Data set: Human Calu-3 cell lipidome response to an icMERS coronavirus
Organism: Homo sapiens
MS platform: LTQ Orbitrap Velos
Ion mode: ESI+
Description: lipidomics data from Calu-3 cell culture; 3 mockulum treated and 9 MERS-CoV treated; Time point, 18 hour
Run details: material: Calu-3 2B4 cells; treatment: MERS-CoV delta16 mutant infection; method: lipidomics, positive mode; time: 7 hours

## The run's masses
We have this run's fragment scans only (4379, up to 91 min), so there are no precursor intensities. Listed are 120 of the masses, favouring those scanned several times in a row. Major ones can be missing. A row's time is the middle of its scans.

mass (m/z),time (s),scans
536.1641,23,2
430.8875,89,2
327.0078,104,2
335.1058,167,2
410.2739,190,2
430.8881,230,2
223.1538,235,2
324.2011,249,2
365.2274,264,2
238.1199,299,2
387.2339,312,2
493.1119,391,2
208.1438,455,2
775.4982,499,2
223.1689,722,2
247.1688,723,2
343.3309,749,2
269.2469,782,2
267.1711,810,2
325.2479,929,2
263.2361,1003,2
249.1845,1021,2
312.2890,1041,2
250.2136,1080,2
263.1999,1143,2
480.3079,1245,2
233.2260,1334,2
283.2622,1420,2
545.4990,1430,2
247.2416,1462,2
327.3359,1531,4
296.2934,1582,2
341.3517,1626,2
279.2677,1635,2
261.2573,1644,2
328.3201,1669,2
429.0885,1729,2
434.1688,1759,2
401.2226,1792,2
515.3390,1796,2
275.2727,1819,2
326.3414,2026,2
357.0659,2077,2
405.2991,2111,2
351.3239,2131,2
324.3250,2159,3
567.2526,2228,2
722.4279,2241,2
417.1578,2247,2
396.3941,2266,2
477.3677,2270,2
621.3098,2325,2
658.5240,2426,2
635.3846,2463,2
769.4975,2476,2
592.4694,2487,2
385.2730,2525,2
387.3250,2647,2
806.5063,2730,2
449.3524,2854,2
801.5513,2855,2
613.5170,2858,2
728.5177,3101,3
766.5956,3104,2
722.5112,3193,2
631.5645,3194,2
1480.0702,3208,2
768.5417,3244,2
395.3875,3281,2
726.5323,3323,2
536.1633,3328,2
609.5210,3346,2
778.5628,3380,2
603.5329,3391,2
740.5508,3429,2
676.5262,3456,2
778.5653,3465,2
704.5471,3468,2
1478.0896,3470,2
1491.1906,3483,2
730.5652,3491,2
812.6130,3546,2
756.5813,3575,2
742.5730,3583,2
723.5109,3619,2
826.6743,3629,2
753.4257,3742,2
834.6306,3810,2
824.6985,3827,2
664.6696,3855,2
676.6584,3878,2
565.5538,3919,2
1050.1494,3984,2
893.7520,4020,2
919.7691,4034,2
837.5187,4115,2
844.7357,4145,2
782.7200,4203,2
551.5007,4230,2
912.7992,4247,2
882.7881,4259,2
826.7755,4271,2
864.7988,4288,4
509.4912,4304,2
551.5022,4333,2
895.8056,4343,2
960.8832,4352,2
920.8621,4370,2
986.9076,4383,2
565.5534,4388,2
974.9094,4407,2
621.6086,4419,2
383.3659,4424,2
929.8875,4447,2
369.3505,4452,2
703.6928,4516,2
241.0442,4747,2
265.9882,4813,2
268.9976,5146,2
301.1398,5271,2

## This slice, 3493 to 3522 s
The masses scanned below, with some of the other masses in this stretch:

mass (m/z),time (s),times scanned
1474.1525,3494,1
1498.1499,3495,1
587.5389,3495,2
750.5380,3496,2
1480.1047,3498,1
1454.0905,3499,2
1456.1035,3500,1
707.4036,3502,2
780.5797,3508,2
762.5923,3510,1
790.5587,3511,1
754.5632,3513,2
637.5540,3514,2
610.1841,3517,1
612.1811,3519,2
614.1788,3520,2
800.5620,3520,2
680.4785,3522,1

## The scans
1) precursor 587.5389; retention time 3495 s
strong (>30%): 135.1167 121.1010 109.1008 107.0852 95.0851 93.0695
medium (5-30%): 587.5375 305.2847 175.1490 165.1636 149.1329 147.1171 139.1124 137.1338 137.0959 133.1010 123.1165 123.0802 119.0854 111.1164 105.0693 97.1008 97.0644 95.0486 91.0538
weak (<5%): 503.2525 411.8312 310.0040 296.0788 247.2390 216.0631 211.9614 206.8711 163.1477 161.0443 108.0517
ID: Tentative composition C39H71O3+. Confidence 0.71.
Peak formulas, by exact mass:
- 587.5375 C39H71O3+ precursor
- 165.1636 C12H21+
- 149.1329 C11H17+
- 147.1171 C11H15+
- 139.1124 C9H15O+
- 137.0959 C9H13O+
- 135.1167 C10H15+
- 133.1010 C10H13+
- 123.1165 C9H15+
- 123.0802 C8H11O+
- 121.1010 C9H13+
- 119.0854 C9H11+
- 111.1164 C8H15+
- 109.1008 C8H13+
- 107.0852 C8H11+
- 105.0693 C8H9+
- 97.1008 C7H13+
- 97.0644 C6H9O+
- 95.0851 C7H11+
- 95.0486 C6H7O+
- 93.0695 C7H9+
- 91.0538 C7H7+

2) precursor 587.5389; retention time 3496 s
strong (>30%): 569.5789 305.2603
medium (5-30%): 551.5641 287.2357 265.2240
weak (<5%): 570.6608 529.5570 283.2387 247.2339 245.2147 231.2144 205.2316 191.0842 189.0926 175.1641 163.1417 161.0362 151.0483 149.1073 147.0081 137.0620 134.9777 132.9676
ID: Tentative composition C39H71O3+. A better scan would help confirm this. Some main peaks are unassigned, so the spectrum may be mixed.

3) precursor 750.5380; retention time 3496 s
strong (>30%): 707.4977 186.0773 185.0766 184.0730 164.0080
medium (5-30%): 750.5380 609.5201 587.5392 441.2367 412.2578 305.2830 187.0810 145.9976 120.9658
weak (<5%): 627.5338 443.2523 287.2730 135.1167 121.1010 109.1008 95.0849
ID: Tentative composition C41H78NNaO7P+. Confidence 0.89. Class: Glycerophospholipids. A better scan would help confirm this.
Peak formulas, by exact mass:
- 750.5380 C41H78NNaO7P+ precursor
- 707.4977 C39H73NaO7P+ (loss of C2H5N)
- 609.5201 C39H70NaO3+
- 587.5392 C39H71O3+
- 441.2367 C21H39NaO6P+
- 412.2578 C20H40NNaO4P+
- 305.2830 C21H37O+
- 164.0080 C2H8NNaO4P+
- 145.9976 C2H6NNaO3P+

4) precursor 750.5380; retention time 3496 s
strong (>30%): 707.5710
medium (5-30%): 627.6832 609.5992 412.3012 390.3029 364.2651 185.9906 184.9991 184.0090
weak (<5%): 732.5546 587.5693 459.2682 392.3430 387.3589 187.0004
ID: Tentative composition C41H78NNaO7P+. A better scan would help confirm this.

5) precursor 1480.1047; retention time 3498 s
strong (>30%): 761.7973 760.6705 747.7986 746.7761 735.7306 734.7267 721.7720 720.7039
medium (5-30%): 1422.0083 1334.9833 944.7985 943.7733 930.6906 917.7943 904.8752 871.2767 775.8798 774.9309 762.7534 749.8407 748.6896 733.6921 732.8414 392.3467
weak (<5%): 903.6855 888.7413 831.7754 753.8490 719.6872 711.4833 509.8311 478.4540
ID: Tentative composition C84H157N2O14P2+. This ion alone may not settle the call. Some main peaks are unassigned, so the spectrum may be mixed.

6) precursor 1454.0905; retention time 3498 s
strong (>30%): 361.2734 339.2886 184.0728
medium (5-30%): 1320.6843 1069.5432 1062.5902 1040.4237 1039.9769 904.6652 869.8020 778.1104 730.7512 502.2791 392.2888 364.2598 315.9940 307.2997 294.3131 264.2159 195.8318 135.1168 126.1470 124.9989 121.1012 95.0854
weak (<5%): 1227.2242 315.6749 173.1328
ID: Tentative composition C80H156N2NaO14P2+.
Peak formulas, by exact mass:
- 315.9940 C10H6NO11+
- 307.2997 C21H39O+
- 264.2159 C13H30NO4+
- 173.1328 C13H17+
- 135.1168 C10H15+
- 121.1012 C9H13+
- 95.0854 C7H11+

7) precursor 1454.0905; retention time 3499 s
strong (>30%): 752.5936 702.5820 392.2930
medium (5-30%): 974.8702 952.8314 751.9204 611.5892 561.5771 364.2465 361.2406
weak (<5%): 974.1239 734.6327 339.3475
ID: Tentative composition C80H156N2NaO14P2+. This ion alone may not settle the call. Some main peaks are unassigned, so the spectrum may be mixed.

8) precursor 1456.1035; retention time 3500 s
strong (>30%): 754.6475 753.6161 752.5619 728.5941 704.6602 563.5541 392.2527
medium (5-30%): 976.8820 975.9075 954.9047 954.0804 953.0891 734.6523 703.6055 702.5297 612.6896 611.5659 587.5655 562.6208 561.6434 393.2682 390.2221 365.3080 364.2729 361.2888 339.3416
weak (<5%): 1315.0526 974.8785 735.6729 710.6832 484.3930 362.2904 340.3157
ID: Tentative composition C82H157N2O14P2+. This ion alone may not settle the call. Some main peaks are unassigned, so the spectrum may be mixed.

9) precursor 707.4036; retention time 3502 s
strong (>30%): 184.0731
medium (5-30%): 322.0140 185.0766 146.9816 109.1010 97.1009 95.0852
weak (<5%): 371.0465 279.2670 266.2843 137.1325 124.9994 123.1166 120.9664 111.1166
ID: Low-mass fragments fit 109.1010 C8H13+, 97.1009 C7H13+, 95.0852 C7H11+. No formula scored well. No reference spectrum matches.

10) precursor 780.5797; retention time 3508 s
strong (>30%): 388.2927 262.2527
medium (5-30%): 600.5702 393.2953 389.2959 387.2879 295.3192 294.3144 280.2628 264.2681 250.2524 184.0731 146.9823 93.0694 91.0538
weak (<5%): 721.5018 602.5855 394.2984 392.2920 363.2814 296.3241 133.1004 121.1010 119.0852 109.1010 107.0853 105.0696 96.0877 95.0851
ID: Low-mass fragments fit 93.0694 C7H9+, 91.0538 C7H7+. No formula scored well. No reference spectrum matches.

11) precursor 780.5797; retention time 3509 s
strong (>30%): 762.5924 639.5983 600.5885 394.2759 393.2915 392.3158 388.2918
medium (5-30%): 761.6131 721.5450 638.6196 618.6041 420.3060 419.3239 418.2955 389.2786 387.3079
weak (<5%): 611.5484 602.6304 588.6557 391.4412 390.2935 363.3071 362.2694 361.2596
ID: Tentative composition C45H81NO7P+. The selected precursor is its M+2 isotope peak.

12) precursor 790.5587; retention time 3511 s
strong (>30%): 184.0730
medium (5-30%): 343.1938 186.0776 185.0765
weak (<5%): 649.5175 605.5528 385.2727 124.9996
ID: Tentative composition C42H81NO10P+. A better scan would help confirm this. Confidence 0.67.
Peak formulas, by exact mass:
- 343.1938 C24H25NO+•
- 184.0730 C5H15NO4P+

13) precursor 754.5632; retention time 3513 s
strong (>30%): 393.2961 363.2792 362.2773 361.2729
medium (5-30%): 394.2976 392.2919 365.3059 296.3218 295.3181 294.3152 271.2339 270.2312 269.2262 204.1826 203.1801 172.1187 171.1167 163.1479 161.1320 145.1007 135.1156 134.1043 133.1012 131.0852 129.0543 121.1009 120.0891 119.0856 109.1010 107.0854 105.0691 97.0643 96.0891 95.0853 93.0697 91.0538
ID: Low-mass fragments fit 172.1187 C6H14N5O+, 171.1167 C13H15+, 163.1479 C12H19+, 161.1320 C12H17+, 145.1007 C11H13+, 133.1012 C10H13+, 131.0852 C10H11+, 129.0543 C6H9O3+, 121.1009 C9H13+, 119.0856 C9H11+, 109.1010 C8H13+, 107.0854 C8H11+, 105.0691 C8H9+, 97.0643 C6H9O+, 95.0853 C7H11+, 93.0697 C7H9+, 91.0538 C7H7+. No formula scored well. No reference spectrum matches.

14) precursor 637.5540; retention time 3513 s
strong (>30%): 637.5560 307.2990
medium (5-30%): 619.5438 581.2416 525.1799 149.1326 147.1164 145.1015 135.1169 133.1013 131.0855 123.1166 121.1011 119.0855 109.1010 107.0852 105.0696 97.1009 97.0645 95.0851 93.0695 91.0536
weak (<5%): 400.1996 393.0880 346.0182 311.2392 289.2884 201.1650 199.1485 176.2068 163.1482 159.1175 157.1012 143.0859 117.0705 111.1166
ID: Tentative composition C43H73O3+.
Peak formulas, by exact mass:
- 637.5560 C43H73O3+ precursor
- 619.5438 C43H71O2+ (loss of H2O)
- 307.2990 C21H39O+
- 149.1326 C11H17+
- 147.1164 C11H15+
- 145.1015 C11H13+
- 135.1169 C10H15+
- 133.1013 C10H13+
- 131.0855 C10H11+
- 123.1166 C9H15+
- 121.1011 C9H13+
- 119.0855 C9H11+
- 109.1010 C8H13+
- 107.0852 C8H11+
- 105.0696 C8H9+
- 97.1009 C7H13+
- 97.0645 C6H9O+
- 95.0851 C7H11+
- 93.0695 C7H9+
- 91.0536 C7H7+

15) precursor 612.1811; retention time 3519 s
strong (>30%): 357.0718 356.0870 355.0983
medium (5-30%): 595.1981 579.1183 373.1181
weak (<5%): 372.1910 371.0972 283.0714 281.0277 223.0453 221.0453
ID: Likely siloxane background ion. A better scan would help confirm this. Confidence 0.93.

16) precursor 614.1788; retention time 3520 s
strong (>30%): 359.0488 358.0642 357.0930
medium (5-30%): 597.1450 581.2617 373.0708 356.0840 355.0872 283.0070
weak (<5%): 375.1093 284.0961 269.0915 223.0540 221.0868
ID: Formula candidates: C29H32N3O10S+, score 0.17. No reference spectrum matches.

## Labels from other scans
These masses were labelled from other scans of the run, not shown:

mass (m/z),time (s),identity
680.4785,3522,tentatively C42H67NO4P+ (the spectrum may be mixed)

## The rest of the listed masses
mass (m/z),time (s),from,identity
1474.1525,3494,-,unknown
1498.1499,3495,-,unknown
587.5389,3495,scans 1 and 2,tentatively C39H71O3+
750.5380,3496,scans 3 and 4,tentatively C41H78NNaO7P+
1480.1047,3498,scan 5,tentatively C84H157N2O14P2+ (the spectrum may be mixed)
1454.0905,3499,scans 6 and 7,tentatively C80H156N2NaO14P2+
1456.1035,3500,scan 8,tentatively C82H157N2O14P2+ (the spectrum may be mixed)
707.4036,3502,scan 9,unknown
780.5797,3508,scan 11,perhaps an isotope peak of C45H81NO7P+
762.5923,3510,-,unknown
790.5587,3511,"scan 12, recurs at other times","tentatively C42H81NO10P+ (perhaps background, or a peak's tail)"
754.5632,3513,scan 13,unknown
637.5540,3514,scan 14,tentatively C43H73O3+
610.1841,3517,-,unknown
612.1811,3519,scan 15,probably a siloxane background ion
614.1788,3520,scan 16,unknown
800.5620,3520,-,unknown